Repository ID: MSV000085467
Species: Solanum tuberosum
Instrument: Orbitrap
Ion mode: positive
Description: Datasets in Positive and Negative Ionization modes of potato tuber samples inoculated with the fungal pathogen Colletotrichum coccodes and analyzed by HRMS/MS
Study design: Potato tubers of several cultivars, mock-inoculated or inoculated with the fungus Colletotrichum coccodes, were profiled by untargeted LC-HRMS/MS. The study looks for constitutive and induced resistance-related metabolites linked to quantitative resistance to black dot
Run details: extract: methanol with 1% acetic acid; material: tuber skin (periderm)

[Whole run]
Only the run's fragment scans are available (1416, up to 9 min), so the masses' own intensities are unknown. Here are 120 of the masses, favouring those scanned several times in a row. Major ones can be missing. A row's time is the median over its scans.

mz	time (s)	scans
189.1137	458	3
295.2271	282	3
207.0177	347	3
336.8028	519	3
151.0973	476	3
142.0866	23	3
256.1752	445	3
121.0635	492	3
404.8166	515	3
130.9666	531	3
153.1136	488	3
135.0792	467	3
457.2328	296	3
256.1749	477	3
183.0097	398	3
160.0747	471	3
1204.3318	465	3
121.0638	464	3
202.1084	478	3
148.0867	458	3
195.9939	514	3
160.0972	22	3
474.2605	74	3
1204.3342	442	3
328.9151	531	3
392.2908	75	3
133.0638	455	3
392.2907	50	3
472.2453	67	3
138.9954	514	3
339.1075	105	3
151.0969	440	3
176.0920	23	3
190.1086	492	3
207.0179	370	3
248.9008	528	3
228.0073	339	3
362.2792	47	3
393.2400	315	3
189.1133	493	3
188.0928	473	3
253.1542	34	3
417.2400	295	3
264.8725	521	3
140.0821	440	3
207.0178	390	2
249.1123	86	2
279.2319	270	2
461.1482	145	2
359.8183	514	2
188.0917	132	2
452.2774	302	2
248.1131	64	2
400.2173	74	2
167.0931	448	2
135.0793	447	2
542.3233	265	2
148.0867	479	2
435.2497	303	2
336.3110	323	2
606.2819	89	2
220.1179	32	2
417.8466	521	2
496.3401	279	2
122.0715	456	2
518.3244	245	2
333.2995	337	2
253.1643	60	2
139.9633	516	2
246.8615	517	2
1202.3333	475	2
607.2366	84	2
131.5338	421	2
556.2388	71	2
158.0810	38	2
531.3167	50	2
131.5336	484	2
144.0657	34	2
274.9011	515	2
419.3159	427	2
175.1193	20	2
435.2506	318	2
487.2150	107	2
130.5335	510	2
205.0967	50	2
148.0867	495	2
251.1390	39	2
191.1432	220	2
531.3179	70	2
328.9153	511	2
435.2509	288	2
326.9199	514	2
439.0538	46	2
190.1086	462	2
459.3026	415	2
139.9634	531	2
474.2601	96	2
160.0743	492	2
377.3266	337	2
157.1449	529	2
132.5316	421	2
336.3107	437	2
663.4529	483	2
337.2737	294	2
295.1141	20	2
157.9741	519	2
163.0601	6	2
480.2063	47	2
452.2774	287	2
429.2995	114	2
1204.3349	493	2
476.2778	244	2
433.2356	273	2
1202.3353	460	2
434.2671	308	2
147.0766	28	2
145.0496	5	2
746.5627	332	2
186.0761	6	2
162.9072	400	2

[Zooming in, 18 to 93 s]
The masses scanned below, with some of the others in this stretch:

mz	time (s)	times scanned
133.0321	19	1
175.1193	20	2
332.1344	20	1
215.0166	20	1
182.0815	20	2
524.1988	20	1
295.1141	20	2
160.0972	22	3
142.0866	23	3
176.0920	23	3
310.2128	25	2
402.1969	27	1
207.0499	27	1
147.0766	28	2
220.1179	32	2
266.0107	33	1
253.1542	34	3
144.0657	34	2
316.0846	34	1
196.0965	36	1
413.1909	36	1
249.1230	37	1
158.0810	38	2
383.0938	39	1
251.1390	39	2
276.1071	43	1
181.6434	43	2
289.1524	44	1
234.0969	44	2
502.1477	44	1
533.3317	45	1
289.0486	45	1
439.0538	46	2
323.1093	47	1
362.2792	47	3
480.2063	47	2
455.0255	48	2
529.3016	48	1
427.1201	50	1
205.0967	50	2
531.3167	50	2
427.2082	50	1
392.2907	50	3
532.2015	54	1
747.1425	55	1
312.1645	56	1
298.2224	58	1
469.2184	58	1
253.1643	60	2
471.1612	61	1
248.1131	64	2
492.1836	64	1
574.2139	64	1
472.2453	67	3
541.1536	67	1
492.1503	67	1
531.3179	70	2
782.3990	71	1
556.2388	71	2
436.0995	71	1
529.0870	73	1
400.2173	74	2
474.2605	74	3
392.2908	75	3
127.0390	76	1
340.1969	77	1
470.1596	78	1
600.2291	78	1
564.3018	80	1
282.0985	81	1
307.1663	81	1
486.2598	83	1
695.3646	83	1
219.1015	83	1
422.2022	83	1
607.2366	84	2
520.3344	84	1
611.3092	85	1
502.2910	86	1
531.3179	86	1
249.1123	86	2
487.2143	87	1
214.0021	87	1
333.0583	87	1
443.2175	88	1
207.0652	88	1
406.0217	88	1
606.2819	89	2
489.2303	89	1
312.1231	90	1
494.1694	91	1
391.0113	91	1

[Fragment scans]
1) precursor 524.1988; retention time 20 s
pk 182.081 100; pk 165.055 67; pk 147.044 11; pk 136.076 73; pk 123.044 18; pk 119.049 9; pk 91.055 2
Ranked ion formulas (unconfirmed): C21H34NO14+ 0.51. If right, neutral C21H30O14, [M+NH4]+. If C21H34NO14+: fragments: 182.081 C9H12NO3+, 165.055 C9H9O3+, 147.044 C9H7O2+, 123.044 C7H7O2+, 119.049 C8H7O+. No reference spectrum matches.

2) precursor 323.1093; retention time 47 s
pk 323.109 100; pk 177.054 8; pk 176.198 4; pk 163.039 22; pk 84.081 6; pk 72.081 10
Fragments with one fitting formula: 84.081 C5H10N+, 72.081 C4H10N+. No confident formula. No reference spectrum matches.

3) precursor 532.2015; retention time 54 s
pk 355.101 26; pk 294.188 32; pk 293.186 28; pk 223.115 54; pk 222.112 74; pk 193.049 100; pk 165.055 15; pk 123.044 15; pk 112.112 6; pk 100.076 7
Composition C23H34NO13+; not identified further.
Peak formulas, by exact mass: m/z 123.044 C7H7O2+ | m/z 165.055 C9H9O3+ | m/z 193.049 C10H9O4+ | m/z 222.112 C12H16NO3+ | m/z 355.101 C16H19O9+

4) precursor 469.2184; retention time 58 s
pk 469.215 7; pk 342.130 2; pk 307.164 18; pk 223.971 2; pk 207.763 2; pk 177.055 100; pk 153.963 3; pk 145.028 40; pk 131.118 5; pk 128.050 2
Ion C22H33N2O9+, likely [M+H]+ of C22H32N2O9; structure open. Class: Cinnamic acids and derivatives.
Peak formulas, by exact mass: m/z 131.118 C6H15N2O+ | m/z 145.028 C9H5O2+ | m/z 177.055 C10H9O3+ | m/z 307.164 C16H23N2O4+ | m/z 469.215 precursor
Possible structures for C22H32N2O9 [M+H]+ (probability): COc1cc(C=CC(=O)NCCCCNC(C)=O)ccc1OC1OC(CO)C(O)C(O)C1O (in silico): 23% | something else: 77%

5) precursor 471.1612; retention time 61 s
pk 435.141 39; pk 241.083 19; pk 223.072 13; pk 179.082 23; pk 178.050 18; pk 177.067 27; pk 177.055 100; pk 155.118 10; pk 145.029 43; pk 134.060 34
Ion C20H27N2O11+, likely [M+H]+ of C20H26N2O11; structure open.
Peak formulas, by exact mass: m/z 134.060 C8H8NO+ | m/z 145.029 C9H5O2+ | m/z 155.118 C8H15N2O+ | m/z 177.055 C10H9O3+ | m/z 177.067 C9H9N2O2+ | m/z 178.050 C9H8NO3+ | m/z 179.082 C9H11N2O2+ | m/z 223.072 C10H11N2O4+ | m/z 241.083 C10H13N2O5+ | m/z 435.141 C20H23N2O9+ (loss of 2 H2O)

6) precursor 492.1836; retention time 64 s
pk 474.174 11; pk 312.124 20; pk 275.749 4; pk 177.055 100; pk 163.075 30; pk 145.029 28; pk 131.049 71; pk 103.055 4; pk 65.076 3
Precursor loses H2O to 474.174. Ranked ion formulas (unconfirmed): C31H26NO5+ 0.27; C19H30N3O12+ 0.26; C28H30NO5S+ 0.23. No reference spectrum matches.

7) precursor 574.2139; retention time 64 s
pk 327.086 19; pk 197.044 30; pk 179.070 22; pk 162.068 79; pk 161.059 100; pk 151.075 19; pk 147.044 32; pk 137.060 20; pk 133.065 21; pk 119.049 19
Ion C25H36NO14+, likely [M+NH4]+ of C25H32O14; structure open.
Peak formulas, by exact mass: m/z 119.049 C8H7O+ | m/z 133.065 C9H9O+ | m/z 137.060 C8H9O2+ | m/z 147.044 C9H7O2+ | m/z 151.075 C9H11O2+ | m/z 161.059 C10H9O2+ | m/z 162.068 C10H10O2+• | m/z 179.070 C10H11O3+ | m/z 197.044 C9H9O5+

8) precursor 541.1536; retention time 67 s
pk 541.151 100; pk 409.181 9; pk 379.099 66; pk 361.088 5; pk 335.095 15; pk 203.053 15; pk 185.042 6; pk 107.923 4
Ion C22H30NaO14+, likely [M+Na]+ of C22H30O14; structure open.
Peak formulas, by exact mass: m/z 185.042 C6H10NaO5+ | m/z 203.053 C6H12NaO6+ | m/z 335.095 C11H20NaO10+ | m/z 361.088 C16H18NaO8+ | m/z 379.099 C16H20NaO9+ | m/z 541.151 precursor

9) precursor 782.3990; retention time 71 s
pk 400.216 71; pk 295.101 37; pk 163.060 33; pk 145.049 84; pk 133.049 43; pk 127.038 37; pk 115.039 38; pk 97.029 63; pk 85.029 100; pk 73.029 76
Ion C32H64NO20+, likely [2M+NH4]+ of C16H30O10; structure open. This ion alone may not settle the call.
Peak formulas, by exact mass: m/z 73.029 C3H5O2+ | m/z 85.029 C4H5O2+ | m/z 97.029 C5H5O2+ | m/z 115.039 C5H7O3+ | m/z 127.038 C6H7O3+ | m/z 133.049 C5H9O4+ | m/z 145.049 C6H9O4+ | m/z 163.060 C6H11O5+ | m/z 295.101 C11H19O9+

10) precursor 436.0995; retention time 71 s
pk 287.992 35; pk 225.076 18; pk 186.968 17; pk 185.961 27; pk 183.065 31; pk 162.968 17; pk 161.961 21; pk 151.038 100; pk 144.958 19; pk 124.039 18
Probably not a sample metabolite as such: calcium adduct ion, CaC15H23N3O8Na+.

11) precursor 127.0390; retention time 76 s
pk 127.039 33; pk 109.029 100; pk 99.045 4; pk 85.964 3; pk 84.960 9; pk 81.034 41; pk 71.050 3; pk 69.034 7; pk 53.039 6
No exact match. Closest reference: a known compound, Cc1cc(O)c(C)o1 ([M+H]+ 113.0597), shifted by +13.9793 (+O -H2). 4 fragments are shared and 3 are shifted. So [M+H]+ of C6H6O3. Probably CH2 oxidized to a carbonyl; the site is not known. The formula is firmer than the structure.
Peak formulas, by exact mass: m/z 69.034 C4H5O+ (loss of C2H2O2) | m/z 71.050 C4H7O+ (loss of C2O2) | m/z 81.034 C5H5O+ (loss of CH2O2) | m/z 99.045 C5H7O2+ (loss of CO) | m/z 109.029 C6H5O2+ (loss of H2O) | m/z 127.039 precursor

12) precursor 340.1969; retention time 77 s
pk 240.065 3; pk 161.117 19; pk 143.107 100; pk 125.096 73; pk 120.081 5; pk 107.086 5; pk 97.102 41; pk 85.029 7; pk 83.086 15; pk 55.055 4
Ion C14H30NO8+, likely [M+NH4]+ of C14H26O8; structure open. Class: Fatty Acyls.
Peak formulas, by exact mass: m/z 83.086 C6H11+ | m/z 85.029 C4H5O2+ | m/z 97.102 C7H13+ | m/z 107.086 C8H11+ | m/z 125.096 C8H13O+ | m/z 143.107 C8H15O2+ | m/z 161.117 C8H17O3+

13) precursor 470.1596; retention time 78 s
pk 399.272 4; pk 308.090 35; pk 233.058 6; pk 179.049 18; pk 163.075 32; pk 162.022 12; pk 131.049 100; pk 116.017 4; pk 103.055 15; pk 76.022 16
Ion C20H28N3O8S+, likely [M+H]+ of C20H27N3O8S; structure open. Class: Carboxylic acids and derivatives.
Peak formulas, by exact mass: m/z 76.022 C2H6NS+ | m/z 103.055 C8H7+ | m/z 131.049 C9H7O+ | m/z 162.022 C5H8NO3S+ | m/z 163.075 C10H11O2+ | m/z 233.058 C8H13N2O4S+
Possible structures for C20H27N3O8S [M+H]+ (probability): COc1cc(C=CCSCC(NC(=O)CCC(N)C(=O)O)C(=O)NCC(=O)O)ccc1O: 23% | COc1cc(C=CCNC(CCC(=O)NC(CS)C(=O)NCC(=O)O)C(=O)O)ccc1O (in silico): 5% | something else: 72%

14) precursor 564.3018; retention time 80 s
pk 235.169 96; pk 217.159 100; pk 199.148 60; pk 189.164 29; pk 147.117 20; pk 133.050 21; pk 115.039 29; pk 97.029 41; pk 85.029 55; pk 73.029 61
Ion C26H46NO12+, likely [M+NH4]+ of C26H42O12; structure open.
Peak formulas, by exact mass: m/z 73.029 C3H5O2+ | m/z 85.029 C4H5O2+ | m/z 97.029 C5H5O2+ | m/z 115.039 C5H7O3+ | m/z 133.050 C5H9O4+ | m/z 147.117 C11H15+ | m/z 189.164 C14H21+ | m/z 199.148 C15H19+ | m/z 217.159 C15H21O+ | m/z 235.169 C15H23O2+

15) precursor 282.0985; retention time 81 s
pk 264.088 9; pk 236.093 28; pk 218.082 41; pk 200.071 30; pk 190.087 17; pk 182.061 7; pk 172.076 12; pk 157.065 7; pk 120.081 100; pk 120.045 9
Ion C13H16NO6+, likely [M+H]+ of C13H15NO6; structure open. Class: Carboxylic acids and derivatives.
Peak formulas, by exact mass: m/z 120.045 C7H6NO+ | m/z 120.081 C8H10N+ | m/z 157.065 C11H9O+ | m/z 172.076 C11H10NO+ | m/z 182.061 C12H8NO+ | m/z 190.087 C11H12NO2+ (loss of C2H4O4) | m/z 200.071 C12H10NO2+ | m/z 218.082 C12H12NO3+ (loss of CH2O2 + H2O) | m/z 236.093 C12H14NO4+ (loss of CH2O2) | m/z 264.088 C13H14NO5+ (loss of H2O)
Possible structures for C13H15NO6 [M+H]+ (probability): O=C(O)CC(O)C(=O)NC(Cc1ccccc1)C(=O)O (in silico): 15% | O=C(CC(O)C(=O)O)NC(Cc1ccccc1)C(=O)O (in silico): 7% | something else: 78%

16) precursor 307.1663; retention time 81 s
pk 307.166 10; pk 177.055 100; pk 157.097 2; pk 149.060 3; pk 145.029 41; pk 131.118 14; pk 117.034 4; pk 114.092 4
C16H22N2O4, seen as [M+H]+. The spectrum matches N-(4-acetamidobutyl)-3-(4-hydroxy-3-methoxyphenyl)prop-2-enamide, COc1cc(C=CC(=O)NCCCCNC(C)=O)ccc1O (MSI level 2). Belongs to Cinnamic acids and derivatives.
Peak formulas, by exact mass: m/z 114.092 C6H12NO+ | m/z 117.034 C8H5O+ | m/z 131.118 C6H15N2O+ | m/z 145.029 C9H5O2+ | m/z 149.060 C9H9O2+ | m/z 157.097 C7H13N2O2+ | m/z 177.055 C10H9O3+ feruloyl acylium | m/z 307.166 precursor

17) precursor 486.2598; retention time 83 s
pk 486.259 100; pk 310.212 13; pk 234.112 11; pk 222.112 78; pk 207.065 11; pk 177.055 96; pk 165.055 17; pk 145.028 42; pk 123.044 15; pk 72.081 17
Ion C26H36N3O6+, likely [M+H]+ of C26H35N3O6; structure open. Class: Phenols.
Peak formulas, by exact mass: m/z 72.081 C4H10N+ | m/z 123.044 C7H7O2+ | m/z 145.028 C9H5O2+ | m/z 165.055 C9H9O3+ | m/z 177.055 C10H9O3+ | m/z 207.065 C11H11O4+ | m/z 222.112 C12H16NO3+ | m/z 234.112 C13H16NO3+ | m/z 310.212 C16H28N3O3+ | m/z 486.259 precursor
Possible structures for C26H35N3O6 [M+H]+ (probability): COc1cc(C=CC(=O)NCCCCNCCCNC(=O)CCc2ccc(O)c(O)c2)ccc1O (in silico): 17% | COc1cc(C=CC(=O)NCCCNCCCCNC(=O)CCc2ccc(O)c(O)c2)ccc1O (in silico): 6% | something else: 77%

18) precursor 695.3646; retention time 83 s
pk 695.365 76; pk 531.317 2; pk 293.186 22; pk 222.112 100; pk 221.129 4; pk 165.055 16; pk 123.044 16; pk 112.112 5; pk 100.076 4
Composition C37H51N4O9+; not identified further. Class: Phenols.
Peak formulas, by exact mass: m/z 112.112 C7H14N+ | m/z 123.044 C7H7O2+ | m/z 165.055 C9H9O3+ | m/z 222.112 C12H16NO3+ | m/z 293.186 C16H25N2O3+ | m/z 695.365 precursor

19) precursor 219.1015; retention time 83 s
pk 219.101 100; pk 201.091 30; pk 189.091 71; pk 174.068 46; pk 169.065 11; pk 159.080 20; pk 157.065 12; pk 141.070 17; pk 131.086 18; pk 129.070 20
Composition C13H15O3+; not identified further.
Peak formulas, by exact mass: m/z 129.070 C10H9+ (loss of C3H6O3) | m/z 131.086 C10H11+ (loss of C3H4O3) | m/z 141.070 C11H9+ (loss of C2H6O3) | m/z 157.065 C11H9O+ (loss of C2H6O2) | m/z 159.080 C11H11O+ (loss of C2H4O2) | m/z 169.065 C12H9O+ | m/z 174.068 C11H10O2+• | m/z 189.091 C12H13O2+ (loss of CH2O) | m/z 201.091 C13H13O2+ (loss of H2O) | m/z 219.101 precursor

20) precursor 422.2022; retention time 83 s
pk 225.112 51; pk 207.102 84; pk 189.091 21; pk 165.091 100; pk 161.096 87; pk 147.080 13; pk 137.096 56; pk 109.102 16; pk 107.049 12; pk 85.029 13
Ion C18H32NO10+, likely [M+NH4]+ of C18H28O10; structure open.
Peak formulas, by exact mass: m/z 85.029 C4H5O2+ | m/z 107.049 C7H7O+ | m/z 109.102 C8H13+ | m/z 137.096 C9H13O+ | m/z 147.080 C10H11O+ | m/z 161.096 C11H13O+ | m/z 165.091 C10H13O2+ | m/z 189.091 C12H13O2+ | m/z 207.102 C12H15O3+ | m/z 225.112 C12H17O4+
Possible structures for C18H28O10 [M+NH4]+ (probability): CC(=CC=CCC(C)C(O)CC(=O)O)C(=O)OC1OC(CO)C(O)C(O)C1O: 6% | CC(=CC=CCC(C)C(CC(=O)O)OC1OC(CO)C(O)C(O)C1O)C(=O)O: 4% | something else: 90%

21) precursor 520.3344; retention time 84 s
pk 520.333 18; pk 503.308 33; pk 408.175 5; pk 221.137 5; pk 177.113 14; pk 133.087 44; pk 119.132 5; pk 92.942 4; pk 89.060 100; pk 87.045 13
Level 3: C22H46O12 | [M+NH4]+ | undecaethylene glycol or isomer | C(COCCOCCOCCOCCOCCOCCO)OCCOCCOCCOCCO. (Organic oxygen compounds > Organooxygen compounds).
Peak formulas, by exact mass: m/z 87.045 C4H7O2+ | m/z 89.060 C4H9O2+ | m/z 133.087 C6H13O3+ | m/z 177.113 C8H17O4+ | m/z 503.308 C22H47O12+ (loss of NH3) | m/z 520.333 precursor

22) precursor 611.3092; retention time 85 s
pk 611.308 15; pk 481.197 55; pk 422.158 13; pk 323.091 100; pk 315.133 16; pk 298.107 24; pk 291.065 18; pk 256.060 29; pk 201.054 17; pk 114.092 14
Ion C32H43N4O8+, likely [M+H]+ of C32H42N4O8; structure open.
Peak formulas, by exact mass: m/z 114.092 C6H12NO+ | m/z 201.054 C12H9O3+ | m/z 291.065 C18H11O4+ | m/z 298.107 C17H16NO4+ | m/z 315.133 C17H19N2O4+ | m/z 323.091 C19H15O5+ | m/z 481.197 C26H29N2O7+ | m/z 611.308 precursor
Possible structures for C32H42N4O8 [M+H]+ (probability): COc1cc(C2c3cc(O)c(OC)cc3C=C(C(=O)NCCCCNC(C)=O)C2C(=O)NCCCCNC(C)=O)ccc1O (in silico): 22% | something else: 78%

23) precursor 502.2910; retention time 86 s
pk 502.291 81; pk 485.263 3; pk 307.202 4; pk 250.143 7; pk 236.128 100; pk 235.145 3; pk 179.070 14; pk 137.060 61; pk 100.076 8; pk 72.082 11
Ion C27H40N3O6+, likely [M+H]+ of C27H39N3O6; structure open. Class: Phenols.
Peak formulas, by exact mass: m/z 72.082 C4H10N+ | m/z 100.076 C5H10NO+ | m/z 137.060 C8H9O2+ | m/z 179.070 C10H11O3+ | m/z 236.128 C13H18NO3+ | m/z 250.143 C14H20NO3+ | m/z 307.202 C17H27N2O3+ | m/z 502.291 precursor
Possible structures for C27H39N3O6 [M+H]+ (probability): COc1cc(CCC(=O)NCCCCNCCCNC(=O)CCc2ccc(O)c(OC)c2)ccc1O (in silico): 16% | COc1ccc(CCC(=O)NCCCCNCCCNC(=O)CCc2ccc(OC)c(O)c2)cc1O (in silico): 3% | something else: 81%

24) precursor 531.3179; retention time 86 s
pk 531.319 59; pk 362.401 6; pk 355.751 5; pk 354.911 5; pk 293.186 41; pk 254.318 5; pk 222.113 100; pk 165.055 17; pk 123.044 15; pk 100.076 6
C28H42N4O6, seen as [M+H]+. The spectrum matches Kukoamine A, O=C(CCc1ccc(O)c(O)c1)NCCCNCCCCNCCCNC(=O)CCc1ccc(O)c(O)c1 (MSI level 2). The isomer Kukoamine B (NCCCN(CCCCNCCCNC(=O)CCc1ccc(O)c(O)c1)C(=O)CCc1ccc(O)c(O)c1) fits about as well. Compound class: Benzenoids > Phenols.
Peak formulas, by exact mass: m/z 100.076 C5H10NO+ | m/z 123.044 C7H7O2+ | m/z 165.055 C9H9O3+ | m/z 222.113 C12H16NO3+ | m/z 293.186 C16H25N2O3+ | m/z 531.319 precursor

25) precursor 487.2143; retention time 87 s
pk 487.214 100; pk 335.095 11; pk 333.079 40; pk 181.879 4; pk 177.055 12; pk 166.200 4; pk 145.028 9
Ion C21H36NaO11+, likely [M+Na]+ of C21H36O11; structure open. Class: Fatty Acyls.
Peak formulas, by exact mass: m/z 145.028 C9H5O2+ | m/z 177.055 C10H9O3+ | m/z 333.079 C11H18NaO10+ | m/z 335.095 C11H20NaO10+ | m/z 487.214 precursor
Possible structures for C21H36O11 [M+Na]+ (probability): C=CC(C)(CCC=C(C)CO)OC1OC(COC2OCC(O)C(O)C2O)C(O)C(O)C1O: 12% | C=CC(C)(CCC=C(C)CO)OC1OC(COC2OCC(O)(CO)C2O)C(O)C(O)C1O: 6% | something else: 82%

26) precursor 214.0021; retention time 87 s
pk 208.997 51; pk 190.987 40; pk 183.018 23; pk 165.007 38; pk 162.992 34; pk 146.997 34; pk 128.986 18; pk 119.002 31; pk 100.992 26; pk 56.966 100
Probably not a sample metabolite as such: calcium adduct ion, CaC6H8NO5+.

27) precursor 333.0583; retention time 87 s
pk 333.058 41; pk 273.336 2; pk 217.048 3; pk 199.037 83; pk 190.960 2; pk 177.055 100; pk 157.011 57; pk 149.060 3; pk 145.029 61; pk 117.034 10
Likely feruloyl malate, COc1cc(C=CC(=O)OC(CC(=O)O)C(=O)O)ccc1O (C14H14O8, [M+Na]+). Class: Cinnamic acids and derivatives.
Peak formulas, by exact mass: m/z 117.034 C8H5O+ | m/z 145.029 C9H5O2+ | m/z 157.011 C4H6NaO5+ | m/z 177.055 C10H9O3+ feruloyl acylium | m/z 199.037 C10H8NaO3+ | m/z 333.058 precursor
Possible structures for C14H14O8 [M+Na]+ (probability): feruloyl malate, COc1cc(C=CC(=O)OC(CC(=O)O)C(=O)O)ccc1O: 83% | something else: 17%

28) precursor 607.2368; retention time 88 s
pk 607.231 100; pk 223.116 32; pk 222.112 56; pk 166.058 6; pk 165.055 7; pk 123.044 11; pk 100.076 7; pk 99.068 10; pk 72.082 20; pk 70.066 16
Fragments with one fitting formula: 100.076 C5H10NO+, 72.082 C4H10N+, 70.066 C4H8N+. No confident formula. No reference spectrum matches.

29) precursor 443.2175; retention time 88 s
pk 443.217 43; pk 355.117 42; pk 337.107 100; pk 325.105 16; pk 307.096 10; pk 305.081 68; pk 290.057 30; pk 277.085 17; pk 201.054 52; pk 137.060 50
Ion formula probably C24H31N2O6+. Some main peaks are unassigned, so the spectrum may be mixed.

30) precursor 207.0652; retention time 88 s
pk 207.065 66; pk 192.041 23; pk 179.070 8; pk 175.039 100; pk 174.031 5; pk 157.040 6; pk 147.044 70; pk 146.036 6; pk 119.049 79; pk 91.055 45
Sinapic acid, C11H12O5, [M+H-H2O]+, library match (level 2). SMILES COc1cc(C=CC(=O)O)cc(OC)c1O A positional isomer or stereoisomer could give the same spectrum. Class: Phenylpropanoids and polyketides > Cinnamic acids and derivatives.
Peak formulas, by exact mass: m/z 91.055 C7H7+ benzyl/tropylium | m/z 119.049 C8H7O+ (loss of C3H4O3) | m/z 147.044 C9H7O2+ coumaroyl acylium | m/z 175.039 C10H7O3+ (loss of CH4O) | m/z 179.070 C10H11O3+ (loss of CO) | m/z 192.041 C10H8O4+• | m/z 207.065 precursor

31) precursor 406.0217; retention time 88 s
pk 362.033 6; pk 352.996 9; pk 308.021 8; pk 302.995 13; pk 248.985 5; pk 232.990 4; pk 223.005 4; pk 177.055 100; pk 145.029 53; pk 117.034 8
Ranked ion formulas (unconfirmed): C17H12NO9S+ 0.21. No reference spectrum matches.

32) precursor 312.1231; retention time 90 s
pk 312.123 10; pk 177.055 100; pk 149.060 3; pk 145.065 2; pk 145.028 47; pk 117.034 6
Composition C18H18NO4+; not identified further.
Peak formulas, by exact mass: m/z 117.034 C8H5O+ | m/z 145.028 C9H5O2+ | m/z 177.055 C10H9O3+ | m/z 312.123 precursor

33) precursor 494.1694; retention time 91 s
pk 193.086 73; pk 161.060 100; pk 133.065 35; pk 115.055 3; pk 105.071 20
Ion C20H32NO11S+, likely [M+NH4]+ of C20H28O11S; structure open. This ion alone may not settle the call.
Peak formulas, by exact mass: m/z 105.071 C8H9+ | m/z 133.065 C9H9O+ | m/z 161.060 C10H9O2+ | m/z 193.086 C11H13O3+

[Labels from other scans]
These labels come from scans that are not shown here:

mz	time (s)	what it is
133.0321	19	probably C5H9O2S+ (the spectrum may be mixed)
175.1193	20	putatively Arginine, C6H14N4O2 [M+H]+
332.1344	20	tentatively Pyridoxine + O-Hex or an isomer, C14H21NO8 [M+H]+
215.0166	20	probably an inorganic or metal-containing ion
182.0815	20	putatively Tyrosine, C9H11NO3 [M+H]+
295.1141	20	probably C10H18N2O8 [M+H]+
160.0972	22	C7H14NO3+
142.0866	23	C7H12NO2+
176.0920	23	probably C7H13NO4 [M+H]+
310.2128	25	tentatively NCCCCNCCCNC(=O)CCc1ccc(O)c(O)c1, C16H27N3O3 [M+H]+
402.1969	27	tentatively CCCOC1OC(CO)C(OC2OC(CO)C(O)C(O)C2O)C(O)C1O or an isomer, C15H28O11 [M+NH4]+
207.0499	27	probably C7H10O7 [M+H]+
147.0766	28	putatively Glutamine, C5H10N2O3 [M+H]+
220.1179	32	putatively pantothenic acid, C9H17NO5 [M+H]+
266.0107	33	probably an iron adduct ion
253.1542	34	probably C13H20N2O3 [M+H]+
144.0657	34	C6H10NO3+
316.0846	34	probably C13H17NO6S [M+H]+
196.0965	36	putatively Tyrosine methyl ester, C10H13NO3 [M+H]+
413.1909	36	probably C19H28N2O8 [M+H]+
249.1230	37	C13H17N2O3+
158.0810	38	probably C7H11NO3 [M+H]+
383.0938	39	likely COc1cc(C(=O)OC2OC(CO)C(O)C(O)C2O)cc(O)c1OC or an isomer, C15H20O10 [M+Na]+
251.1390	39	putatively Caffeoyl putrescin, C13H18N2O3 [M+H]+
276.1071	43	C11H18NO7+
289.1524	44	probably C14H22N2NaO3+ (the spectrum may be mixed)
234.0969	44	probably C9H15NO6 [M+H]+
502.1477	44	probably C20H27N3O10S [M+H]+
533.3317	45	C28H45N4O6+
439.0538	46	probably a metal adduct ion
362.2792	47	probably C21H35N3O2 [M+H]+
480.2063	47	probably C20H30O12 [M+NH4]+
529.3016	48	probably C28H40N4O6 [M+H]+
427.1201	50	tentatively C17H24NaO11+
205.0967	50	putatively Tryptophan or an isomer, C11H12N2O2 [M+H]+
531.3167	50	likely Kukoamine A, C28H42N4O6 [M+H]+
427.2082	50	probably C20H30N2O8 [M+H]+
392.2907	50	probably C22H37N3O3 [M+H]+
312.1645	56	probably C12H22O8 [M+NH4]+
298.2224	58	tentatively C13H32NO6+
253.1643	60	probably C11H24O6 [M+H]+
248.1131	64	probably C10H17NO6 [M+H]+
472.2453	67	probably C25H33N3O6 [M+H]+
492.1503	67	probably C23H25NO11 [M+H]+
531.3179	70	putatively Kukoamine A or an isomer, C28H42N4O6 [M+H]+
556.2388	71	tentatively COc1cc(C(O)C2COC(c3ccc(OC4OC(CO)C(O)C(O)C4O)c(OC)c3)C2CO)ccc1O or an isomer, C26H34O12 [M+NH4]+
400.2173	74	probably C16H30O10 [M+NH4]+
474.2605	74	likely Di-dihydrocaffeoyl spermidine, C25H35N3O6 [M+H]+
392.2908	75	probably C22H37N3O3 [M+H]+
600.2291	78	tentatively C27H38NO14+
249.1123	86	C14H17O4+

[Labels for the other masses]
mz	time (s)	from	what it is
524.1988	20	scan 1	not assigned
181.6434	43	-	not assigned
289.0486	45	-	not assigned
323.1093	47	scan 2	not assigned
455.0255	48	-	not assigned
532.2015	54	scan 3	C23H34NO13+
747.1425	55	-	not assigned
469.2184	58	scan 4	probably C22H32N2O9 [M+H]+
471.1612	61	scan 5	probably C20H26N2O11 [M+H]+
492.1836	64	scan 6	not assigned
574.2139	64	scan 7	probably C25H32O14 [M+NH4]+
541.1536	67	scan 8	probably C22H30O14 [M+Na]+
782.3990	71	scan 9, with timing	probably [2M+NH4]+ of the molecule that gives 400.2173 (C16H30O10)
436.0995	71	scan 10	probably a calcium adduct ion
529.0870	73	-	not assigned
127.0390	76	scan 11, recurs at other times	probably C6H6O3 [M+H]+ (perhaps background, or a peak's tail)
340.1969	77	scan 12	probably C14H26O8 [M+NH4]+
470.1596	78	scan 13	probably C20H27N3O8S [M+H]+
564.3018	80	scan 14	probably C26H42O12 [M+NH4]+
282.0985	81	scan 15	probably C13H15NO6 [M+H]+
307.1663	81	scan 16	putatively N-(4-acetamidobutyl)-3-(4-hydroxy-3-methoxyphenyl)prop-2-enamide, C16H22N2O4 [M+H]+
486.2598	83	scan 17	probably C26H35N3O6 [M+H]+
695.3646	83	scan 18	C37H51N4O9+
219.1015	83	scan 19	C13H15O3+
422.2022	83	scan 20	probably C18H28O10 [M+NH4]+
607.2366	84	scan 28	not assigned
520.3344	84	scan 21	tentatively undecaethylene glycol or an isomer, C22H46O12 [M+NH4]+, usually a lab contaminant
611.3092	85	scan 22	probably C32H42N4O8 [M+H]+
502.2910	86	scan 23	probably C27H39N3O6 [M+H]+
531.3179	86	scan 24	putatively Kukoamine A or an isomer, C28H42N4O6 [M+H]+
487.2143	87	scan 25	probably C21H36O11 [M+Na]+
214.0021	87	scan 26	probably a calcium adduct ion
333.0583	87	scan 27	likely feruloyl malate, C14H14O8 [M+Na]+
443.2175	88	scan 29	tentatively C24H31N2O6+ (the spectrum may be mixed)
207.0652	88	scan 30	putatively Sinapic acid, C11H12O5 [M+H-H2O]+
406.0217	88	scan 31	not assigned
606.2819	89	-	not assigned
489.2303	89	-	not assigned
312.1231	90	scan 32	C18H18NO4+
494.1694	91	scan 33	probably C20H28O11S [M+NH4]+
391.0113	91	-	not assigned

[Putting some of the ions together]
- At 74 s, 2 masses probably come from one molecule, C16H30O10: 400.2173 [M+NH4]+ and 782.3990 [2M+NH4]+.